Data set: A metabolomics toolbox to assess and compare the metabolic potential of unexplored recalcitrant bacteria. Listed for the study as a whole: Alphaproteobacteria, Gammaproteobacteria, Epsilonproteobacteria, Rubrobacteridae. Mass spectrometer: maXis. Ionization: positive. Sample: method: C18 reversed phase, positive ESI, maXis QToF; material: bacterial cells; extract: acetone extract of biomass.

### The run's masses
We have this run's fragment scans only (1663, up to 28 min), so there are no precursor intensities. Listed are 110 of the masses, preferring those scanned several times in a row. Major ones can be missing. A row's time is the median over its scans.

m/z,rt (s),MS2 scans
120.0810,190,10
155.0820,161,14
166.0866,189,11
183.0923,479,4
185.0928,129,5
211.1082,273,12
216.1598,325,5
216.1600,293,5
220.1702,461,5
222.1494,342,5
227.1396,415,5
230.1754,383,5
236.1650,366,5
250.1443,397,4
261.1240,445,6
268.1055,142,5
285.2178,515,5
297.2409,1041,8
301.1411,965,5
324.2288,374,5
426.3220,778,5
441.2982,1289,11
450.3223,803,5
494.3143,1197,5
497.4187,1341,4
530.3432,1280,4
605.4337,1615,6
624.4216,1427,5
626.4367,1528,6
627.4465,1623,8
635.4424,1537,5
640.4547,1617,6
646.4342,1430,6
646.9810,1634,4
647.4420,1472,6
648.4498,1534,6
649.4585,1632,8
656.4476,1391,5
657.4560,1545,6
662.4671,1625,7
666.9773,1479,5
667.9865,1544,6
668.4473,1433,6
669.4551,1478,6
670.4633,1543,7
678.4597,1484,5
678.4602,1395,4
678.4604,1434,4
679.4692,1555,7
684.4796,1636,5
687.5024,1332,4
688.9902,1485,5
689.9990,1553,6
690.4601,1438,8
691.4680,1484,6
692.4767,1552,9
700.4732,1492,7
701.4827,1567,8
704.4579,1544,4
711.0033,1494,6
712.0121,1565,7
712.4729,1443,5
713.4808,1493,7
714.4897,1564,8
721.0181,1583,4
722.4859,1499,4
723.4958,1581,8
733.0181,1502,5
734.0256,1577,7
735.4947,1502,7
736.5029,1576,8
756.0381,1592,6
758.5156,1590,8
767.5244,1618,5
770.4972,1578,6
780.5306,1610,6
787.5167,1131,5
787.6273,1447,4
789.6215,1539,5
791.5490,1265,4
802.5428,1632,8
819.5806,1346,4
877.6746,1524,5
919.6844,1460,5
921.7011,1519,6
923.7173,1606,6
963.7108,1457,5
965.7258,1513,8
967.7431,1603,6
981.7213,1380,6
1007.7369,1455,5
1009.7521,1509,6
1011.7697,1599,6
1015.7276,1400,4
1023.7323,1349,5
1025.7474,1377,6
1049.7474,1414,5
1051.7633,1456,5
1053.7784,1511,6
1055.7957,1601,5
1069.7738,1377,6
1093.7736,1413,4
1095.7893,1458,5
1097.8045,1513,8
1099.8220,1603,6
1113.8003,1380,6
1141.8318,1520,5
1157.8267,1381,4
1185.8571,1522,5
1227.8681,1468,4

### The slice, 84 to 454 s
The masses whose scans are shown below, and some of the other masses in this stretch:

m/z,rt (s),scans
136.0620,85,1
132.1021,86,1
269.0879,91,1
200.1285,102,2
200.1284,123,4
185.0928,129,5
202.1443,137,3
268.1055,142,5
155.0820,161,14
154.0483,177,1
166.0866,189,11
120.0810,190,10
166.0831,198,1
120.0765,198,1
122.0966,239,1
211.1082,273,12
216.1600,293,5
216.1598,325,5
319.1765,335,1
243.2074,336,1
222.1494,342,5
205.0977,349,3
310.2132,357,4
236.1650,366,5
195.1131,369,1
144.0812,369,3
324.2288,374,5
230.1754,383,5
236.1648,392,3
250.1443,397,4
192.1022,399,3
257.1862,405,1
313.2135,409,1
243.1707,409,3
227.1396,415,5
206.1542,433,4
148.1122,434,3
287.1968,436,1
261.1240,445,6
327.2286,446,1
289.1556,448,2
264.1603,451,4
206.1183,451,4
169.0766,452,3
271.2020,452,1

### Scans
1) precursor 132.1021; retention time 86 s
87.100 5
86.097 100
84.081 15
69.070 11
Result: C6H14NO2+; most likely C6H13NO2 as [M+H]+. No structure assigned. Likely class: Carboxylic acids and derivatives.
Structure candidates for C6H13NO2 [M+H]+, most likely first: Leucine, CC(C)CC(N)C(=O)O, p=21%; Isoleucine, CCC(C)C(N)C(=O)O, p=7%; N-Methylvaline, CNC(C(=O)O)C(C)C, p=4%; something else, p=68%
Peaks: 86.097 = C5H12N+; 84.081 = C5H10N+; 69.070 = C5H9+

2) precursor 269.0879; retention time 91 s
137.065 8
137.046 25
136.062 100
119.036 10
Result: Ion formula C10H13N4O5+; adduct and structure open. This scan alone may not settle the call.

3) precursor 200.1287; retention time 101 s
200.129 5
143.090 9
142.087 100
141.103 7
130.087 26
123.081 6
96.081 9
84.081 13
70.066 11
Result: C10H18NO3+; most likely C10H17NO3 as [M+H]+. No structure assigned.
Structure candidates for C10H17NO3 [M+H]+, most likely first: CC(=O)CC(C)N1CCCC1C(=O)O, p=18%; something else, p=82%
Peaks: 200.129 = C10H18NO3+ (precursor); 142.087 = C7H12NO2+; 130.087 = C6H12NO2+; 123.081 = C8H11O+; 96.081 = C6H10N+; 84.081 = C5H10N+; 70.066 = C4H8N+

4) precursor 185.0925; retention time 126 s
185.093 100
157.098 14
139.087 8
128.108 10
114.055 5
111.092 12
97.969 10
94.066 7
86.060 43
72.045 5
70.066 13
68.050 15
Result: C8H13N2O3+; most likely C8H12N2O3 as [M+H]+. No structure assigned. Likely class: Carboxylic acids and derivatives.
Structure candidates for C8H12N2O3 [M+H]+, most likely first: S,R,R-cyclo(Ala, OHPro), CC1N=C(O)C2CC(O)CN2C1=O, p=47%; CN1CC(=O)N2CC(O)CC2C1=O, p=8%; CC1NC(=O)C2C(O)CCN2C1=O (in silico), p=3%; something else, p=42%
Peaks: 185.093 = C8H13N2O3+ (precursor); 157.098 = C7H13N2O2+; 139.087 = C7H11N2O+; 114.055 = C5H8NO2+; 111.092 = C6H11N2+; 94.066 = C6H8N+; 86.060 = C4H8NO+; 72.045 = C3H6NO+; 70.066 = C4H8N+; 68.050 = C4H6N+

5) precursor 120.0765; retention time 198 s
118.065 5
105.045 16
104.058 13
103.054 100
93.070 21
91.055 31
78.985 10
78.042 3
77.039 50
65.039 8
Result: Unknown.

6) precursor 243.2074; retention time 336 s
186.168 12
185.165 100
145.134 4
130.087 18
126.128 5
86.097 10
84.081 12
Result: Tentative formulas, best first: C13H27N2O2+ 0.69. The first would be C13H26N2O2 as [M+H]+. Under C13H27N2O2+: peaks explained: 185.165 C10H21N2O+, 145.134 C7H17N2O+, 130.087 C6H12NO2+, 126.128 C8H16N+, 86.097 C5H12N+, 84.081 C5H10N+.

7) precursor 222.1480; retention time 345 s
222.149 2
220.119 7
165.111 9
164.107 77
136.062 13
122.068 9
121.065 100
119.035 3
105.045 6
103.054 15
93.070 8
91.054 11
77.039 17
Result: Ion formula C13H20NO2+; adduct and structure open. Likely class: Phenols.
Peaks: 222.149 = C13H20NO2+ (precursor); 164.107 = C10H14NO+; 121.065 = C8H9O+; 103.054 = C8H7+; 93.070 = C7H9+; 91.054 = C7H7+; 77.039 = C6H5+

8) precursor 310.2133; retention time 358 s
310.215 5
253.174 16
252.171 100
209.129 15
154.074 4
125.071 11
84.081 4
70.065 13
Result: Tentative formulas, best first: C16H28N3O3+ 0.82. The first would be C16H27N3O3 as [M+H]+. Under C16H28N3O3+: peaks explained: 252.171 C13H22N3O2+, 209.129 C11H17N2O2+, 125.071 C6H9N2O+, 84.081 C5H10N+, 70.065 C4H8N+.

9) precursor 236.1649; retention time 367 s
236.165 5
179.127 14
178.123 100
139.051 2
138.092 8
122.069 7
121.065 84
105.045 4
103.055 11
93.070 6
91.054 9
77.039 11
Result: C14H22NO2+; most likely C14H21NO2 as [M+H]+. No structure assigned.
Peaks: 236.165 = C14H22NO2+ (precursor); 178.123 = C11H16NO+; 138.092 = C8H12NO+; 121.065 = C8H9O+; 103.055 = C8H7+; 93.070 = C7H9+; 91.054 = C7H7+; 77.039 = C6H5+

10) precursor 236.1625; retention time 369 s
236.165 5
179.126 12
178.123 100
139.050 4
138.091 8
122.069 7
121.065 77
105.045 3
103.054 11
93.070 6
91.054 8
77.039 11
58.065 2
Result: Not annotated.

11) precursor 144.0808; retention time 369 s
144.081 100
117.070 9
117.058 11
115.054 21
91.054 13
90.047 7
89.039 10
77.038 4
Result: Ion formula C10H10N+; adduct and structure open. Likely class: Indoles and derivatives.
Peaks: 144.081 = C10H10N+ (precursor); 117.070 = C9H9+; 117.058 = C8H7N+•; 115.054 = C9H7+; 91.054 = C7H7+; 90.047 = C7H6+•; 89.039 = C7H5+; 77.038 = C6H5+

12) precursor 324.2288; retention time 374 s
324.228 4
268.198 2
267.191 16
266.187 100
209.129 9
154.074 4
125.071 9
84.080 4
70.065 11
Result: Tentative composition C17H30N3O3+.
Peaks: 324.228 = C17H30N3O3+ (precursor); 266.187 = C14H24N3O2+; 209.129 = C11H17N2O2+; 125.071 = C6H9N2O+; 70.065 = C4H8N+

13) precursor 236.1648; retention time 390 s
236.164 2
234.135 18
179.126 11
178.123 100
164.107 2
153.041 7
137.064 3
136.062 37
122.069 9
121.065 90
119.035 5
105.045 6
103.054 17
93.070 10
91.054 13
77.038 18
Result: C14H22NO2+; most likely C14H21NO2 as [M+H]+. No structure assigned.
Peaks: 236.164 = C14H22NO2+ (precursor); 178.123 = C11H16NO+; 121.065 = C8H9O+; 103.054 = C8H7+; 93.070 = C7H9+; 91.054 = C7H7+; 77.038 = C6H5+

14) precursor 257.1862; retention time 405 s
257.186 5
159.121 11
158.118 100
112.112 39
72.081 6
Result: C13H25N2O3+; most likely C13H24N2O3 as [M+H]+. No structure assigned. Likely class: Carboxylic acids and derivatives.
Peaks: 257.186 = C13H25N2O3+ (precursor); 158.118 = C8H16NO2+; 112.112 = C7H14N+; 72.081 = C4H10N+

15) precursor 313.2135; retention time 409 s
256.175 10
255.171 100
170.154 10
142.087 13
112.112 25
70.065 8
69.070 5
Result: Tentative composition C16H29N2O4+.
Peaks: 255.171 = C13H23N2O3+; 170.154 = C10H20NO+; 142.087 = C7H12NO2+; 112.112 = C7H14N+; 70.065 = C4H8N+; 69.070 = C5H9+

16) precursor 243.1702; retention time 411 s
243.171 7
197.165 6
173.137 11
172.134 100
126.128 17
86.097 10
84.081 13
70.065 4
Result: C12H23N2O3+; most likely C12H22N2O3 as [M+H]+. No structure assigned. Likely class: Carboxylic acids and derivatives.
Peaks: 243.171 = C12H23N2O3+ (precursor); 197.165 = C11H21N2O+; 172.134 = C9H18NO2+; 126.128 = C8H16N+; 86.097 = C5H12N+; 84.081 = C5H10N+; 70.065 = C4H8N+

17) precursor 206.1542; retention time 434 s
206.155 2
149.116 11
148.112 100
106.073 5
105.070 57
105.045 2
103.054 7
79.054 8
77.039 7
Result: [M+H]+ of C13H19NO, probably CC(=O)CC(C)NCCc1ccccc1. Likely class: Benzene and substituted derivatives.
Structure candidates for C13H19NO [M+H]+, most likely first: CC(=O)CC(C)NCCc1ccccc1, p=81%; 4-[methyl(2-phenylethyl)amino]butan-2-one, CC(=O)CCN(C)CCc1ccccc1, p=13%; something else, p=6%
Peaks: 206.155 = C13H20NO+ (precursor); 148.112 = C10H14N+; 105.070 = C8H9+; 103.054 = C8H7+; 79.054 = C6H7+; 77.039 = C6H5+ phenyl

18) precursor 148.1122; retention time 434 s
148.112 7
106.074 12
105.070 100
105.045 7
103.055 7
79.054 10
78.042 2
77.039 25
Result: Ion formula C10H14N+; adduct and structure open. Possibly formed in the source.
Peaks: 148.112 = C10H14N+ (precursor); 105.070 = C8H9+; 103.055 = C8H7+; 79.054 = C6H7+; 77.039 = C6H5+

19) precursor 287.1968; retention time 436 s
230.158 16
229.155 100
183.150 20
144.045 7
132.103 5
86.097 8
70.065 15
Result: C14H27N2O4+; most likely C14H26N2O4 as [M+H]+. No structure assigned. Likely class: Carboxylic acids and derivatives.
Peaks: 229.155 = C11H21N2O3+; 183.150 = C10H19N2O+; 144.045 = C9H6NO+; 132.103 = C6H14NO2+; 86.097 = C5H12N+; 70.065 = C4H8N+

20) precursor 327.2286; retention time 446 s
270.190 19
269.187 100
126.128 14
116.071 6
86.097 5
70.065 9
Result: Tentative composition C17H31N2O4+.
Peaks: 269.187 = C14H25N2O3+; 126.128 = C8H16N+; 116.071 = C5H10NO2+; 86.097 = C5H12N+; 70.065 = C4H8N+

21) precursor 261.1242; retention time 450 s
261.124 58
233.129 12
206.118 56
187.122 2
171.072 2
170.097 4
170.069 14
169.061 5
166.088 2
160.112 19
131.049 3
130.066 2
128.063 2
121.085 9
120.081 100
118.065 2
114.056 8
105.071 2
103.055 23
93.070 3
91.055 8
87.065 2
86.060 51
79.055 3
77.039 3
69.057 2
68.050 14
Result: [M+H]+ of C14H16N2O3; a weak lead is cyclo(Phe-4-Hyp), O=C1C(Cc2ccccc2)N=C(O)C2CC(O)CN12 or something close to it. Likely class: Carboxylic acids and derivatives.
Structure candidates for C14H16N2O3 [M+H]+, most likely first: cyclo(Phe-4-Hyp), O=C1C(Cc2ccccc2)N=C(O)C2CC(O)CN12, p=35%; cyclo(-L-Phe-D-6-Hyp), O=C1C(Cc2ccccc2)N=C(O)C2(O)CCCN12, p=29%; 3S-hydroxylcyclo(S-Pro-S-Phe), O=C1NC(Cc2ccccc2)C(=O)N2C(O)CCC12, p=4%; something else, p=32%
Peaks: 261.124 = C14H17N2O3+ (precursor); 233.129 = C13H17N2O2+; 206.118 = C12H16NO2+; 170.097 = C12H12N+; 170.069 = C7H10N2O3+•; 169.061 = C7H9N2O3+; 160.112 = C11H14N+; 120.081 = C8H10N+; 114.056 = C5H8NO2+; 103.055 = C8H7+; 91.055 = C7H7+; 86.060 = C4H8NO+; 68.050 = C4H6N+

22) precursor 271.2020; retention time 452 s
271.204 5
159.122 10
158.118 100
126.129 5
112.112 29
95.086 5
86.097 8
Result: C14H27N2O3+; most likely C14H26N2O3 as [M+H]+. No structure assigned. Likely class: Carboxylic acids and derivatives.
Structure candidates for C14H26N2O3 [M+H]+, most likely first: CC(C)CC(NC(C)C(=O)NC1CCCC1)C(=O)O, p=45%; CC(C)CC(NC(C)C(=O)N1CCCCC1)C(=O)O, p=19%; something else, p=36%
Peaks: 271.204 = C14H27N2O3+ (precursor); 158.118 = C8H16NO2+; 112.112 = C7H14N+; 95.086 = C7H11+; 86.097 = C5H12N+

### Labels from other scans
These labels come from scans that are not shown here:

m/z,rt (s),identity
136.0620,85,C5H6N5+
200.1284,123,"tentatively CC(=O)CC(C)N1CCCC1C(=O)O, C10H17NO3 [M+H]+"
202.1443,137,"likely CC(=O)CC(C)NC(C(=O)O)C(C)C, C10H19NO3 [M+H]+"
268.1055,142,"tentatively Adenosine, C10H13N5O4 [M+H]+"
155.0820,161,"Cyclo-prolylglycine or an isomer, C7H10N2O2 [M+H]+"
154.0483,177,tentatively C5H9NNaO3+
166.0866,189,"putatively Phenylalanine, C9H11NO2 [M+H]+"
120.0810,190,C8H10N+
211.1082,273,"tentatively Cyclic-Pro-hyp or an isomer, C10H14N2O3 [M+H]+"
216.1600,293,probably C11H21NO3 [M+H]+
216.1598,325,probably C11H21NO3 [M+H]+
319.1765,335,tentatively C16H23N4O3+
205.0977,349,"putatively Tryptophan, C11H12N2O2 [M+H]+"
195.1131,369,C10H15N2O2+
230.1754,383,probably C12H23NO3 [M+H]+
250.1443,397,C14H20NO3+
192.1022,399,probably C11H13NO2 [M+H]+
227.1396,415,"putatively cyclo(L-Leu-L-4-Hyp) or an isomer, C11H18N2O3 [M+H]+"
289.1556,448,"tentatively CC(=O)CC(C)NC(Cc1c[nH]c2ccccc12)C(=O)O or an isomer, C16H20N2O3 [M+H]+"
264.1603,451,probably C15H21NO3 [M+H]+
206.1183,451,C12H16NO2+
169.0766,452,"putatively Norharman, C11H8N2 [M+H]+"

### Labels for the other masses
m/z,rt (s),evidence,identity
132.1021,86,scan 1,probably C6H13NO2 [M+H]+
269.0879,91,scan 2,probably C10H13N4O5+
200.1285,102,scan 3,probably C10H17NO3 [M+H]+
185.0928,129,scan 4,probably C8H12N2O3 [M+H]+
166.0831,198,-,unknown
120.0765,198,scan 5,unknown
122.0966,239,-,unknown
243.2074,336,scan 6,unknown
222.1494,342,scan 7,C13H20NO2+
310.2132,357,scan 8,unknown
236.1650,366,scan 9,probably C14H21NO2 [M+H]+
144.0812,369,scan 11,C10H10N+
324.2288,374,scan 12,tentatively C17H30N3O3+
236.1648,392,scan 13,probably C14H21NO2 [M+H]+
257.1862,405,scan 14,probably C13H24N2O3 [M+H]+
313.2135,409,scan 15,tentatively C16H29N2O4+
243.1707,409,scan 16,probably C12H22N2O3 [M+H]+
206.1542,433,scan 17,"likely CC(=O)CC(C)NCCc1ccccc1, C13H19NO [M+H]+"
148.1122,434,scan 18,C10H14N+
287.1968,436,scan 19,probably C14H26N2O4 [M+H]+
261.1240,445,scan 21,"tentatively cyclo(Phe-4-Hyp) or an isomer, C14H16N2O3 [M+H]+"
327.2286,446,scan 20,tentatively C17H31N2O4+
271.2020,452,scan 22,probably C14H26N2O3 [M+H]+